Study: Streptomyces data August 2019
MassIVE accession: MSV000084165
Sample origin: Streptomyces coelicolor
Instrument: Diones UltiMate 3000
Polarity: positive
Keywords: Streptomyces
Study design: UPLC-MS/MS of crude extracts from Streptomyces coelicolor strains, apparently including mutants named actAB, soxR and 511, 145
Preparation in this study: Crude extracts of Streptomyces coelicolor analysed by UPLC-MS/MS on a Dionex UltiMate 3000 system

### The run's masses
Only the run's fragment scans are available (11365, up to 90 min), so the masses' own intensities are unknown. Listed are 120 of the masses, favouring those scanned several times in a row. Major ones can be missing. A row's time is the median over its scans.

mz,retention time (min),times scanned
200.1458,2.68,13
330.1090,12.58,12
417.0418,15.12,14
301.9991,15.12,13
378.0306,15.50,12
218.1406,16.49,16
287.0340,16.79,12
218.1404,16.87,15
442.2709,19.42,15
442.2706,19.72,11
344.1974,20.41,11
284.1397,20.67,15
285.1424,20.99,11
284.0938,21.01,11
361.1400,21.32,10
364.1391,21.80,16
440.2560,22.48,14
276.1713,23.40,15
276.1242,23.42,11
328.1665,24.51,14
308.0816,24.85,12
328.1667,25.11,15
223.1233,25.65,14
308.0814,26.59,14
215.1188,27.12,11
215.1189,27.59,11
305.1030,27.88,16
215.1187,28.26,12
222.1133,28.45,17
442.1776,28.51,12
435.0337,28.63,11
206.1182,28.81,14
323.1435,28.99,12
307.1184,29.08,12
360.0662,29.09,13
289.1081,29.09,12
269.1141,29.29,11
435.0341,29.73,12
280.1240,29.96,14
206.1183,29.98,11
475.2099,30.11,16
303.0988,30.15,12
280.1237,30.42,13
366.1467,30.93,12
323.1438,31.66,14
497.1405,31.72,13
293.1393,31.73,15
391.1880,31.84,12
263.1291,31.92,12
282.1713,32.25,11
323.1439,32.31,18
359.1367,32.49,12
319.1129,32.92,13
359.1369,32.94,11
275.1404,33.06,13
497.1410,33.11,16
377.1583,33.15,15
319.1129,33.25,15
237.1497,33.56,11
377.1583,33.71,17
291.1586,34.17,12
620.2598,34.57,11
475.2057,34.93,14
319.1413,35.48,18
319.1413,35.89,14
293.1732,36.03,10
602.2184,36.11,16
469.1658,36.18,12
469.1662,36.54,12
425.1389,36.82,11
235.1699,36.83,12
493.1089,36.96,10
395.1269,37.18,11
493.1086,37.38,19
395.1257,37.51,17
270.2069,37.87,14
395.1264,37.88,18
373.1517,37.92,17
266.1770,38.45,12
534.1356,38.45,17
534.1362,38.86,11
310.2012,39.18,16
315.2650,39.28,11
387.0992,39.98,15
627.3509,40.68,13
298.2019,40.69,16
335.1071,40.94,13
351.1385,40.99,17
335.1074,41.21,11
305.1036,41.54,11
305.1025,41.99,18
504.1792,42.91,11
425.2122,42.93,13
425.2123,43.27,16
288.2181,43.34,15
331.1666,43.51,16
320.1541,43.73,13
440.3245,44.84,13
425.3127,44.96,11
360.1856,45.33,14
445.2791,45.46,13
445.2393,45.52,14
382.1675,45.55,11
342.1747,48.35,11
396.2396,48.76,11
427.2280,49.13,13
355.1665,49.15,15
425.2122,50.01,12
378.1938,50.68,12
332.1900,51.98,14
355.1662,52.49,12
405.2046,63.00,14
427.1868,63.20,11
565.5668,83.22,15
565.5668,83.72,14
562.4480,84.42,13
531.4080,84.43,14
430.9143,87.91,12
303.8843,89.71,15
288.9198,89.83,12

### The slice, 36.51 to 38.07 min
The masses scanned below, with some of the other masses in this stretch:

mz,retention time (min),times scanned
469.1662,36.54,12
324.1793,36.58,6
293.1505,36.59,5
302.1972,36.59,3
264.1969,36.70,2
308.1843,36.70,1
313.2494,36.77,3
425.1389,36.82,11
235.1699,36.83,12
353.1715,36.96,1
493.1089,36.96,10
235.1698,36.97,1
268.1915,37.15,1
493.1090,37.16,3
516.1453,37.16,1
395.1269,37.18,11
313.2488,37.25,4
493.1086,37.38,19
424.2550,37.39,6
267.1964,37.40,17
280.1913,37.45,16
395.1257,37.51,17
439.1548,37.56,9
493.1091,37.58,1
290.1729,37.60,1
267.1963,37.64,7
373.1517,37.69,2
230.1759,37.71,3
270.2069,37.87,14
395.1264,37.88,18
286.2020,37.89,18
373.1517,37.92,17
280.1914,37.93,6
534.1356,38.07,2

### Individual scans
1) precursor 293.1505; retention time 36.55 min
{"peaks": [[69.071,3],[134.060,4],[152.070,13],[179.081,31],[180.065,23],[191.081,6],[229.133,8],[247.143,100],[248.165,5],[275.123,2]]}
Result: Ion C15H21N2O4+, likely [M+H]+ of C15H20N2O4; structure open. Confidence 0.96.
Peaks: m/z 134.060 C8H8NO+; m/z 152.070 C8H10NO2+; m/z 179.081 C9H11N2O2+; m/z 180.065 C9H10NO3+; m/z 191.081 C10H11N2O2+; m/z 229.133 C14H17N2O+ (loss of CH2O2 + H2O); m/z 247.143 C14H19N2O2+ (loss of CH2O2)
Candidates for C15H20N2O4 [M+H]+, with the chance of each: CCC(C)C(NC(=O)c1cc2c(cn1)OCCC2)C(=O)O 41%; something else 59%

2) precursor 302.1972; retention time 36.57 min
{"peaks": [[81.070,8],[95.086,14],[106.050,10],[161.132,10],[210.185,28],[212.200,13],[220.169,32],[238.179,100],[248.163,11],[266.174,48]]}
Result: Ion C15H28NO5+, likely [M+H]+ of C15H27NO5; structure open. Confidence 0.96.
Peaks: m/z 81.070 C6H9+; m/z 95.086 C7H11+; m/z 106.050 C3H8NO3+; m/z 161.132 C12H17+; m/z 210.185 C13H24NO+ (loss of C2H4O4); m/z 212.200 C13H26NO+ (loss of C2H2O4); m/z 220.169 C14H22NO+; m/z 238.179 C14H24NO2+ (loss of CH2O2 + H2O); m/z 248.163 C15H22NO2+ (loss of 3 H2O); m/z 266.174 C15H24NO3+ (loss of 2 H2O)

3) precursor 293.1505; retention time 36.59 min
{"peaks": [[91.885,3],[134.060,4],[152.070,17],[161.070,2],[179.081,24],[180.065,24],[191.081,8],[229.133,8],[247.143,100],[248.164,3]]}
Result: Ion C15H21N2O4+, likely [M+H]+ of C15H20N2O4; structure open. Confidence 0.96.
Peaks: m/z 152.070 C8H10NO2+; m/z 179.081 C9H11N2O2+; m/z 180.065 C9H10NO3+; m/z 191.081 C10H11N2O2+; m/z 229.133 C14H17N2O+ (loss of CH2O2 + H2O); m/z 247.143 C14H19N2O2+ (loss of CH2O2)
Candidates for C15H20N2O4 [M+H]+, with the chance of each: CCC(C)C(NC(=O)c1cc2c(cn1)OCCC2)C(=O)O 41%; something else 59%

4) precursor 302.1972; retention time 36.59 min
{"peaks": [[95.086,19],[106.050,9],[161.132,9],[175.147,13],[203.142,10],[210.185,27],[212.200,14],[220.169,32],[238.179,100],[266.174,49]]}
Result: Ion C15H28NO5+, likely [M+H]+ of C15H27NO5; structure open. Confidence 0.97.
Peaks: m/z 95.086 C7H11+; m/z 106.050 C3H8NO3+; m/z 161.132 C12H17+; m/z 175.147 C13H19+; m/z 203.142 C14H19O+; m/z 210.185 C13H24NO+ (loss of C2H4O4); m/z 212.200 C13H26NO+ (loss of C2H2O4); m/z 220.169 C14H22NO+; m/z 238.179 C14H24NO2+ (loss of CH2O2 + H2O); m/z 266.174 C15H24NO3+ (loss of 2 H2O)

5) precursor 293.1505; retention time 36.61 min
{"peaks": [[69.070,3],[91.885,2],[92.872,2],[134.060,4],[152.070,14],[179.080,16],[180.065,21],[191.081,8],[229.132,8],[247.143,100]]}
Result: Ion C15H21N2O4+, likely [M+H]+ of C15H20N2O4; structure open. Confidence 0.89.
Peaks: m/z 152.070 C8H10NO2+; m/z 179.080 C9H11N2O2+; m/z 180.065 C9H10NO3+; m/z 191.081 C10H11N2O2+; m/z 229.132 C14H17N2O+ (loss of CH2O2 + H2O); m/z 247.143 C14H19N2O2+ (loss of CH2O2)

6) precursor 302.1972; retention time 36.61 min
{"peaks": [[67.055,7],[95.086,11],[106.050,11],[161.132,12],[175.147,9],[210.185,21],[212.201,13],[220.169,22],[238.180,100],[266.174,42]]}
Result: Ion C15H28NO5+, likely [M+H]+ of C15H27NO5; structure open. Confidence 0.97.
Peaks: m/z 67.055 C5H7+; m/z 95.086 C7H11+; m/z 106.050 C3H8NO3+; m/z 161.132 C12H17+; m/z 175.147 C13H19+; m/z 210.185 C13H24NO+ (loss of C2H4O4); m/z 212.201 C13H26NO+ (loss of C2H2O4); m/z 220.169 C14H22NO+; m/z 238.180 C14H24NO2+ (loss of CH2O2 + H2O); m/z 266.174 C15H24NO3+ (loss of 2 H2O)

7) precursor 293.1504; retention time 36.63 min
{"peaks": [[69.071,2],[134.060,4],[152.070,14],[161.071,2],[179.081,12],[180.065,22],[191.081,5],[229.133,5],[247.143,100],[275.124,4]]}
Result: Ion C15H21N2O4+, likely [M+H]+ of C15H20N2O4; structure open. Confidence 0.88.
Peaks: m/z 134.060 C8H8NO+; m/z 152.070 C8H10NO2+; m/z 179.081 C9H11N2O2+; m/z 180.065 C9H10NO3+; m/z 191.081 C10H11N2O2+; m/z 229.133 C14H17N2O+ (loss of CH2O2 + H2O); m/z 247.143 C14H19N2O2+ (loss of CH2O2)

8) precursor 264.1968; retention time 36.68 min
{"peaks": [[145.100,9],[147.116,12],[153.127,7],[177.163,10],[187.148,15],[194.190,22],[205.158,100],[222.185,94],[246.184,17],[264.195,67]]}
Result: Ion C16H26NO2+, likely [M+H]+ of C16H25NO2; structure open. Confidence 0.92.
Peaks: m/z 145.100 C11H13+; m/z 147.116 C11H15+; m/z 153.127 C10H17O+; m/z 177.163 C13H21+ (loss of C3H5NO2); m/z 187.148 C14H19+ (loss of C2H7NO2); m/z 194.190 C13H24N+ (loss of C3H2O2); m/z 205.158 C14H21O+ (loss of C2H5NO); m/z 222.185 C14H24NO+ (loss of C2H2O); m/z 246.184 C16H24NO+ (loss of H2O); m/z 264.195 C16H26NO2+ (precursor)

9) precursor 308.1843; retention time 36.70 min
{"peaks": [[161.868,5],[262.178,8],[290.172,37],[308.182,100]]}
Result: Tentative composition C15H27NNaO4+. Confidence 0.52.
Peaks: m/z 262.178 C14H25NNaO2+ (loss of CH2O2); m/z 290.172 C15H25NNaO3+ (loss of H2O); m/z 308.182 C15H27NNaO4+ (precursor)

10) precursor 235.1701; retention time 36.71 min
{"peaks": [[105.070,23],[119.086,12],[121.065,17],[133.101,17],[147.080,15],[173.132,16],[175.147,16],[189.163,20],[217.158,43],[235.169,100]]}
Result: Ion C15H23O2+, likely [M+H]+ of C15H22O2; structure open. Confidence 0.91. Likely class: Prenol lipids.
Peaks: m/z 105.070 C8H9+; m/z 119.086 C9H11+; m/z 121.065 C8H9O+; m/z 133.101 C10H13+; m/z 147.080 C10H11O+ (loss of C5H12O); m/z 173.132 C13H17+ (loss of C2H6O2); m/z 175.147 C13H19+ (loss of C2H4O2); m/z 189.163 C14H21+ (loss of CH2O2); m/z 217.158 C15H21O+ (loss of H2O); m/z 235.169 C15H23O2+ (precursor)

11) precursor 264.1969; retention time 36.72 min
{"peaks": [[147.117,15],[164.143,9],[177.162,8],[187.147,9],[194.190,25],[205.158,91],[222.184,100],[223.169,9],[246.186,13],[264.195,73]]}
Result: Ion formula C16H26NO2+; adduct and structure open. Confidence 1.00.
Peaks: m/z 147.117 C11H15+; m/z 164.143 C11H18N+; m/z 177.162 C13H21+ (loss of C3H5NO2); m/z 187.147 C14H19+ (loss of C2H7NO2); m/z 194.190 C13H24N+ (loss of C3H2O2); m/z 205.158 C14H21O+ (loss of C2H5NO); m/z 222.184 C14H24NO+ (loss of C2H2O); m/z 223.169 C14H23O2+ (loss of C2H3N); m/z 246.186 C16H24NO+ (loss of H2O); m/z 264.195 C16H26NO2+ (precursor)

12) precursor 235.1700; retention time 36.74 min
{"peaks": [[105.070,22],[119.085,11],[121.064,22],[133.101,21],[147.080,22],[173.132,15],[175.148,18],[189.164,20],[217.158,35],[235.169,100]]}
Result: Ion C15H23O2+, likely [M+H]+ of C15H22O2; structure open. Confidence 0.91. Likely class: Prenol lipids.
Peaks: m/z 105.070 C8H9+; m/z 119.085 C9H11+; m/z 121.064 C8H9O+; m/z 133.101 C10H13+; m/z 147.080 C10H11O+ (loss of C5H12O); m/z 173.132 C13H17+ (loss of C2H6O2); m/z 175.148 C13H19+ (loss of C2H4O2); m/z 189.164 C14H21+ (loss of CH2O2); m/z 217.158 C15H21O+ (loss of H2O); m/z 235.169 C15H23O2+ (precursor)
Candidates for C15H22O2 [M+H]+, with the chance of each: Polygodial, CC1(C)CCCC2(C)C(C=O)C(C=O)=CCC12 7%; Postinin A, CC(C)C1CC(O)C2(C)C3CC=C(C=O)C2C13 5%; something else 88%

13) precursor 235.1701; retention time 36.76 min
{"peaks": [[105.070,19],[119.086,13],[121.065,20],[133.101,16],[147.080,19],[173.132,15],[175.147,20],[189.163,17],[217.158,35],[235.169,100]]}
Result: Ion formula C15H23O2+; adduct and structure open. Confidence 1.00.
Peaks: m/z 105.070 C8H9+; m/z 119.086 C9H11+; m/z 121.065 C8H9O+; m/z 133.101 C10H13+; m/z 147.080 C10H11O+ (loss of C5H12O); m/z 173.132 C13H17+ (loss of C2H6O2); m/z 175.147 C13H19+ (loss of C2H4O2); m/z 189.163 C14H21+ (loss of CH2O2); m/z 217.158 C15H21O+ (loss of H2O); m/z 235.169 C15H23O2+ (precursor)

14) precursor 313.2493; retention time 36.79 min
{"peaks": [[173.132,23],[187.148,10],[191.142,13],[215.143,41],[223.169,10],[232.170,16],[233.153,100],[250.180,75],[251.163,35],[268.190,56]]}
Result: Mass differences fit C2H7N to 268.190.

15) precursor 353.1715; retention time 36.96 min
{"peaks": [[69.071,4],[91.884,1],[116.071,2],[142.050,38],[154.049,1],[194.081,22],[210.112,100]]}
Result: Ranked ion formulas (unconfirmed): C17H25N2O6+ 0.22.

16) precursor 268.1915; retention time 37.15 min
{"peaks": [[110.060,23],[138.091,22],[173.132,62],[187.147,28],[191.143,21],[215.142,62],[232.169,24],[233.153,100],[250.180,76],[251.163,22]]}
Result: Ion formula C15H26NO3+; adduct and structure open. Confidence 1.00.
Peaks: m/z 110.060 C6H8NO+; m/z 138.091 C8H12NO+; m/z 173.132 C13H17+; m/z 187.147 C14H19+; m/z 191.143 C13H19O+ (loss of C2H7NO2); m/z 215.142 C15H19O+ (loss of 2 H2O + NH3); m/z 232.169 C15H22NO+ (loss of 2 H2O); m/z 233.153 C15H21O2+ (loss of H2O + NH3); m/z 250.180 C15H24NO2+ (loss of H2O); m/z 251.163 C15H23O3+ (loss of NH3)

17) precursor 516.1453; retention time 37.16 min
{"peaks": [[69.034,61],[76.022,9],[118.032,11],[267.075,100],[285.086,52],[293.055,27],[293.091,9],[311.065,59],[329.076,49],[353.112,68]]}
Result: Tentative composition C24H26N3O8S+. Confidence 0.83.
Peaks: m/z 69.034 C4H5O+; m/z 76.022 C2H6NS+; m/z 118.032 C4H8NOS+; m/z 267.075 C15H11N2O3+; m/z 285.086 C15H13N2O4+; m/z 293.055 C16H9N2O4+; m/z 293.091 C17H13N2O3+; m/z 311.065 C16H11N2O5+; m/z 329.076 C16H13N2O6+

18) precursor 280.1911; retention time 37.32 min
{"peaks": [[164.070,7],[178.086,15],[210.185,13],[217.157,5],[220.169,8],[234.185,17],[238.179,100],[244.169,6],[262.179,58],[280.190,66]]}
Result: Ion C16H26NO3+, likely [M+H]+ of C16H25NO3; structure open. Confidence 0.95.
Peaks: m/z 164.070 C9H10NO2+; m/z 178.086 C10H12NO2+; m/z 210.185 C13H24NO+ (loss of C3H2O2); m/z 217.157 C15H21O+ (loss of CH5NO2); m/z 220.169 C14H22NO+ (loss of C2H4O2); m/z 234.185 C15H24NO+ (loss of CH2O2); m/z 238.179 C14H24NO2+ (loss of C2H2O); m/z 244.169 C16H22NO+ (loss of 2 H2O); m/z 262.179 C16H24NO2+ (loss of H2O); m/z 280.190 C16H26NO3+ (precursor)

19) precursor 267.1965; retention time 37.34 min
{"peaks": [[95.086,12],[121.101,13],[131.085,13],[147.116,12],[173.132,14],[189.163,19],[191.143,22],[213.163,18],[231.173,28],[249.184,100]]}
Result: Ion C16H27O3+, likely [M+H]+ of C16H26O3; structure open. Confidence 0.94.
Peaks: m/z 95.086 C7H11+; m/z 121.101 C9H13+; m/z 131.085 C10H11+; m/z 147.116 C11H15+; m/z 173.132 C13H17+; m/z 189.163 C14H21+ (loss of C2H6O3); m/z 191.143 C13H19O+ (loss of C3H8O2); m/z 213.163 C16H21+ (loss of 3 H2O); m/z 231.173 C16H23O+ (loss of 2 H2O); m/z 249.184 C16H25O2+ (loss of H2O)

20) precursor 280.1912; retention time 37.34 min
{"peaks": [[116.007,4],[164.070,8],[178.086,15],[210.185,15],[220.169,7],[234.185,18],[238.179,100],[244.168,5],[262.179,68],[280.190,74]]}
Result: Ion C16H26NO3+, likely [M+H]+ of C16H25NO3; structure open. Confidence 0.95.
Peaks: m/z 164.070 C9H10NO2+; m/z 178.086 C10H12NO2+; m/z 210.185 C13H24NO+ (loss of C3H2O2); m/z 220.169 C14H22NO+ (loss of C2H4O2); m/z 234.185 C15H24NO+ (loss of CH2O2); m/z 238.179 C14H24NO2+ (loss of C2H2O); m/z 244.168 C16H22NO+ (loss of 2 H2O); m/z 262.179 C16H24NO2+ (loss of H2O); m/z 280.190 C16H26NO3+ (precursor)

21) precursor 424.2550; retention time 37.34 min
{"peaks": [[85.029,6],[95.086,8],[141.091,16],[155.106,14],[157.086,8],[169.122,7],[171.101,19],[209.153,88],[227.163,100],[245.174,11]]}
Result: Level 4: C19H38NO9+.
Peaks: m/z 85.029 C4H5O2+; m/z 95.086 C7H11+; m/z 141.091 C8H13O2+; m/z 155.106 C9H15O2+; m/z 157.086 C8H13O3+; m/z 169.122 C10H17O2+; m/z 171.101 C9H15O3+; m/z 209.153 C13H21O2+; m/z 227.163 C13H23O3+; m/z 245.174 C13H25O4+

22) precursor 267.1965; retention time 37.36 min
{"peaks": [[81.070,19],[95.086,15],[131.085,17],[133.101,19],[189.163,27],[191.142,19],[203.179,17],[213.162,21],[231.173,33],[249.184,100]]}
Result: Ion C16H27O3+, likely [M+H]+ of C16H26O3; structure open. Confidence 0.95.
Peaks: m/z 81.070 C6H9+; m/z 95.086 C7H11+; m/z 131.085 C10H11+; m/z 133.101 C10H13+; m/z 189.163 C14H21+ (loss of C2H6O3); m/z 191.142 C13H19O+ (loss of C3H8O2); m/z 203.179 C15H23+ (loss of CH2O2 + H2O); m/z 213.162 C16H21+ (loss of 3 H2O); m/z 231.173 C16H23O+ (loss of 2 H2O); m/z 249.184 C16H25O2+ (loss of H2O)

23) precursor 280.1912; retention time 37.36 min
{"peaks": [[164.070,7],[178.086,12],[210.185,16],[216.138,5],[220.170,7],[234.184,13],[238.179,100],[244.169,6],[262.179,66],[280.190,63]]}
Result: Ion C16H26NO3+, likely [M+H]+ of C16H25NO3; structure open. Confidence 0.95.
Peaks: m/z 164.070 C9H10NO2+; m/z 178.086 C10H12NO2+; m/z 210.185 C13H24NO+ (loss of C3H2O2); m/z 216.138 C14H18NO+; m/z 220.170 C14H22NO+ (loss of C2H4O2); m/z 234.184 C15H24NO+ (loss of CH2O2); m/z 238.179 C14H24NO2+ (loss of C2H2O); m/z 244.169 C16H22NO+ (loss of 2 H2O); m/z 262.179 C16H24NO2+ (loss of H2O); m/z 280.190 C16H26NO3+ (precursor)

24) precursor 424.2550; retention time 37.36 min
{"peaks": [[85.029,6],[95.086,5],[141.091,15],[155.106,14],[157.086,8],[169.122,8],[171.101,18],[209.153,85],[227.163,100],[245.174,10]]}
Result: Precursor ion composition C19H38NO9+; no structure assigned.
Peaks: m/z 85.029 C4H5O2+; m/z 95.086 C7H11+; m/z 141.091 C8H13O2+; m/z 155.106 C9H15O2+; m/z 157.086 C8H13O3+; m/z 169.122 C10H17O2+; m/z 171.101 C9H15O3+; m/z 209.153 C13H21O2+; m/z 227.163 C13H23O3+; m/z 245.174 C13H25O4+

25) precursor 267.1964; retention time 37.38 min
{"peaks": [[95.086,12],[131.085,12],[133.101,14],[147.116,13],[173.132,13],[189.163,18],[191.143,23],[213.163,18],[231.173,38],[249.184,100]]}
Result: Ion C16H27O3+, likely [M+H]+ of C16H26O3; structure open. Confidence 0.94.
Peaks: m/z 95.086 C7H11+; m/z 131.085 C10H11+; m/z 133.101 C10H13+; m/z 147.116 C11H15+; m/z 173.132 C13H17+; m/z 189.163 C14H21+ (loss of C2H6O3); m/z 191.143 C13H19O+ (loss of C3H8O2); m/z 213.163 C16H21+ (loss of 3 H2O); m/z 231.173 C16H23O+ (loss of 2 H2O); m/z 249.184 C16H25O2+ (loss of H2O)

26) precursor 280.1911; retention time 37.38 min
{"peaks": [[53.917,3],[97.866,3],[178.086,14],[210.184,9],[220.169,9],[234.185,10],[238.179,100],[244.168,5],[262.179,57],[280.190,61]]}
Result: Ion C16H26NO3+, likely [M+H]+ of C16H25NO3; structure open. Confidence 0.96.
Peaks: m/z 178.086 C10H12NO2+; m/z 210.184 C13H24NO+ (loss of C3H2O2); m/z 220.169 C14H22NO+ (loss of C2H4O2); m/z 234.185 C15H24NO+ (loss of CH2O2); m/z 238.179 C14H24NO2+ (loss of C2H2O); m/z 244.168 C16H22NO+ (loss of 2 H2O); m/z 262.179 C16H24NO2+ (loss of H2O); m/z 280.190 C16H26NO3+ (precursor)

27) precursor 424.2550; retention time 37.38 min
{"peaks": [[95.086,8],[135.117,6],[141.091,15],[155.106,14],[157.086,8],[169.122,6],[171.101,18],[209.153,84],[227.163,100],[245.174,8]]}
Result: Precursor ion composition C19H38NO9+; no structure assigned.
Peaks: m/z 95.086 C7H11+; m/z 135.117 C10H15+; m/z 141.091 C8H13O2+; m/z 155.106 C9H15O2+; m/z 157.086 C8H13O3+; m/z 169.122 C10H17O2+; m/z 171.101 C9H15O3+; m/z 209.153 C13H21O2+; m/z 227.163 C13H23O3+; m/z 245.174 C13H25O4+

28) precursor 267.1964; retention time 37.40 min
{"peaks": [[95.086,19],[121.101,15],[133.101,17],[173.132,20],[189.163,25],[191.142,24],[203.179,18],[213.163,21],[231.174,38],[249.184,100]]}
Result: Ion C16H27O3+, likely [M+H]+ of C16H26O3; structure open. Confidence 0.95.
Peaks: m/z 95.086 C7H11+; m/z 121.101 C9H13+; m/z 133.101 C10H13+; m/z 173.132 C13H17+; m/z 189.163 C14H21+ (loss of C2H6O3); m/z 191.142 C13H19O+ (loss of C3H8O2); m/z 203.179 C15H23+ (loss of CH2O2 + H2O); m/z 213.163 C16H21+ (loss of 3 H2O); m/z 231.174 C16H23O+ (loss of 2 H2O); m/z 249.184 C16H25O2+ (loss of H2O)

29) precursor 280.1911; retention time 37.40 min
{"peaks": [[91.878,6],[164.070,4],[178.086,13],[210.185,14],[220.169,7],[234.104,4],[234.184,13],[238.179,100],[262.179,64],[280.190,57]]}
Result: Ion C16H26NO3+, likely [M+H]+ of C16H25NO3; structure open. Confidence 0.96.
Peaks: m/z 178.086 C10H12NO2+; m/z 210.185 C13H24NO+ (loss of C3H2O2); m/z 220.169 C14H22NO+ (loss of C2H4O2); m/z 234.184 C15H24NO+ (loss of CH2O2); m/z 238.179 C14H24NO2+ (loss of C2H2O); m/z 262.179 C16H24NO2+ (loss of H2O); m/z 280.190 C16H26NO3+ (precursor)

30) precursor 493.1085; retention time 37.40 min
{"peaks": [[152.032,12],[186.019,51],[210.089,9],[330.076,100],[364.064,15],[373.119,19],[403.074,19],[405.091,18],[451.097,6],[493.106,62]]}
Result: Ion C20H26N2NaO7S2+, likely [M+Na]+ of C20H26N2O7S2; structure open. Confidence 0.85. Likely class: Carboxylic acids and derivatives.
Peaks: m/z 152.032 C5H7NNaO3+; m/z 210.089 C12H13NNaO+; m/z 364.064 C15H19NNaO4S2+; m/z 451.097 C18H24N2NaO6S2+ (loss of C2H2O); m/z 493.106 C20H26N2NaO7S2+ (precursor)

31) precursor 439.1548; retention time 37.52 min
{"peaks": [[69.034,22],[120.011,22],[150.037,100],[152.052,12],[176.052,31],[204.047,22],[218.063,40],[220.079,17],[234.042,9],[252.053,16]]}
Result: Unknown.

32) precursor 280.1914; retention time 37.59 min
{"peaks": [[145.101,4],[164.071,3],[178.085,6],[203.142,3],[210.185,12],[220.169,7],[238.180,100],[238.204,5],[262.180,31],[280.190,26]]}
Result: Ion C16H26NO3+, likely [M+H]+ of C16H25NO3; structure open. Confidence 0.95.
Peaks: m/z 178.085 C10H12NO2+; m/z 210.185 C13H24NO+ (loss of C3H2O2); m/z 220.169 C14H22NO+ (loss of C2H4O2); m/z 238.180 C14H24NO2+ (loss of C2H2O); m/z 262.180 C16H24NO2+ (loss of H2O); m/z 280.190 C16H26NO3+ (precursor)

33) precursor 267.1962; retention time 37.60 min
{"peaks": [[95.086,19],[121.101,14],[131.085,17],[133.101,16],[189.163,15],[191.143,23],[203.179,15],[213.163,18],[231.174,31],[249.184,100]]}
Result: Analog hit: 12,15-dihydroxy-7-methyl-8-oxabicyclo[11.3.0]hexadeca-2,10-dien-9-one | CC1CCCC=CC2CC(O)CC2C(O)C=CC(=O)O1 | [M+H-H2O]+ | delta +4.0313 | +H4. That gives C16H27O3+. Treat the relationship as a lead only.
Peaks: m/z 95.086 C7H11+; m/z 121.101 C9H13+; m/z 131.085 C10H11+; m/z 133.101 C10H13+; m/z 189.163 C14H21+ (loss of C2H6O3); m/z 203.179 C15H23+ (loss of CH2O2 + H2O); m/z 213.163 C16H21+ (loss of 3 H2O); m/z 231.174 C16H23O+ (loss of 2 H2O); m/z 249.184 C16H25O2+ (loss of H2O)

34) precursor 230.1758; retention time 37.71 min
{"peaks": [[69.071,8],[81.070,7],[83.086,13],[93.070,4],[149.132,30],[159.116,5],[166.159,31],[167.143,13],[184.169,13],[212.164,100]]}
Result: Ion C12H24NO3+, likely [M+H]+ of C12H23NO3; structure open. Confidence 0.97. Likely class: Fatty Acyls.
Peaks: m/z 69.071 C5H9+; m/z 81.070 C6H9+; m/z 83.086 C6H11+; m/z 93.070 C7H9+; m/z 149.132 C11H17+; m/z 159.116 C12H15+; m/z 166.159 C11H20N+ (loss of CH2O2 + H2O); m/z 167.143 C11H19O+ (loss of CH5NO2); m/z 184.169 C11H22NO+ (loss of CH2O2); m/z 212.164 C12H22NO2+ (loss of H2O)
Candidates for C12H23NO3 [M+H]+, with the chance of each: 12-amino-12-oxododecanoic acid, NC(=O)CCCCCCCCCCC(=O)O (in silico) 21%; something else 79%

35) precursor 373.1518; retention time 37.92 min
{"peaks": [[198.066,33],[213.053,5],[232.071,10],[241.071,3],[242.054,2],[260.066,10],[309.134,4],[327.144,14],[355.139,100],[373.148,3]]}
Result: Ion C18H21N4O5+, likely [M+H]+ of C18H20N4O5; structure open. Confidence 0.94. Likely class: Carboxylic acids and derivatives.
Peaks: m/z 198.066 C11H8N3O+; m/z 232.071 C11H10N3O3+; m/z 260.066 C12H10N3O4+; m/z 327.144 C17H19N4O3+ (loss of CH2O2); m/z 355.139 C18H19N4O4+ (loss of H2O); m/z 373.148 C18H21N4O5+ (precursor)

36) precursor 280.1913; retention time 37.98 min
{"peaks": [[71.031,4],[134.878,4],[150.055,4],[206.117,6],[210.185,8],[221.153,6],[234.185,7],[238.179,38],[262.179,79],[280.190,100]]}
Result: Ion C16H26NO3+, likely [M+H]+ of C16H25NO3; structure open. Confidence 0.92.
Peaks: m/z 150.055 C8H8NO2+; m/z 206.117 C12H16NO2+ (loss of C4H10O); m/z 210.185 C13H24NO+ (loss of C3H2O2); m/z 221.153 C14H21O2+ (loss of C2H5NO); m/z 234.185 C15H24NO+ (loss of CH2O2); m/z 238.179 C14H24NO2+ (loss of C2H2O); m/z 262.179 C16H24NO2+ (loss of H2O); m/z 280.190 C16H26NO3+ (precursor)

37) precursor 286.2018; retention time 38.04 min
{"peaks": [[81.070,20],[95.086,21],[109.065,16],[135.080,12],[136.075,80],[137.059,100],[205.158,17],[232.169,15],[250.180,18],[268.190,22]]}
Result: Ion formula C15H28NO4+; adduct and structure open. Confidence 1.00.
Peaks: m/z 81.070 C6H9+; m/z 95.086 C7H11+; m/z 109.065 C7H9O+; m/z 135.080 C9H11O+; m/z 136.075 C8H10NO+; m/z 137.059 C8H9O2+; m/z 205.158 C14H21O+; m/z 232.169 C15H22NO+ (loss of 3 H2O); m/z 250.180 C15H24NO2+ (loss of 2 H2O); m/z 268.190 C15H26NO3+ (loss of H2O)

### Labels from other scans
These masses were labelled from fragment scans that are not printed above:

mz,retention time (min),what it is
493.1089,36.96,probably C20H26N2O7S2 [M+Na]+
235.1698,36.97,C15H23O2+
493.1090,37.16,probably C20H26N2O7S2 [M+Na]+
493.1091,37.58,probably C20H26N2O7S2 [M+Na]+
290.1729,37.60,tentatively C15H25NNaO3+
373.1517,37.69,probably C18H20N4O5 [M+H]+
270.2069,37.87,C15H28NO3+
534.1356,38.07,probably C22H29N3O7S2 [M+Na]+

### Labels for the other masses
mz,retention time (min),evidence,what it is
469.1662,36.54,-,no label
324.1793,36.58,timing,probably [M+Na]+ of the molecule that gives 302.1972 (C15H27NO5)
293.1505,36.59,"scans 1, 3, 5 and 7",probably C15H20N2O4 [M+H]+
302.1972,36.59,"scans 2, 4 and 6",probably C15H27NO5 [M+H]+
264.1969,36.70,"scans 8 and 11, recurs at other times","probably C16H25NO2 [M+H]+ (perhaps background, or a peak's tail)"
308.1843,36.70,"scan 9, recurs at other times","tentatively C15H27NNaO4+ (perhaps background, or a peak's tail)"
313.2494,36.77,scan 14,no label
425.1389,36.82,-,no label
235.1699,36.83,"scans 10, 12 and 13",probably C15H22O2 [M+H]+
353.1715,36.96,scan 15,no label
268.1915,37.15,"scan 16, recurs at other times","C15H26NO3+ (perhaps background, or a peak's tail)"
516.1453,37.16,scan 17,tentatively C24H26N3O8S+
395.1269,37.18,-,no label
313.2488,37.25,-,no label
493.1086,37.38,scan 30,probably C20H26N2O7S2 [M+Na]+
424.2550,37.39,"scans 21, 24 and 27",C19H38NO9+
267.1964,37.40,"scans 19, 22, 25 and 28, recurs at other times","probably C16H26O3 [M+H]+ (perhaps background, or a peak's tail)"
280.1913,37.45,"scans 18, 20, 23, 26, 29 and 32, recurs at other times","probably C16H25NO3 [M+H]+ (perhaps background, or a peak's tail)"
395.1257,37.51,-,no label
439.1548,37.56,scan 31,no label
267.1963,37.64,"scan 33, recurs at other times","C16H27O3+ (perhaps background, or a peak's tail)"
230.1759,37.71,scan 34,probably C12H23NO3 [M+H]+
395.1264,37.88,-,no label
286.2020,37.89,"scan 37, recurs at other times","C15H28NO4+ (perhaps background, or a peak's tail)"
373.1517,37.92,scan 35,probably C18H20N4O5 [M+H]+
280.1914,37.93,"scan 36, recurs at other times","probably C16H25NO3 [M+H]+ (perhaps background, or a peak's tail)"

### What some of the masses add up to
- At 36.59 min, 2 masses probably come from one molecule, C15H27NO5: 302.1972 [M+H]+ and 324.1793 [M+Na]+.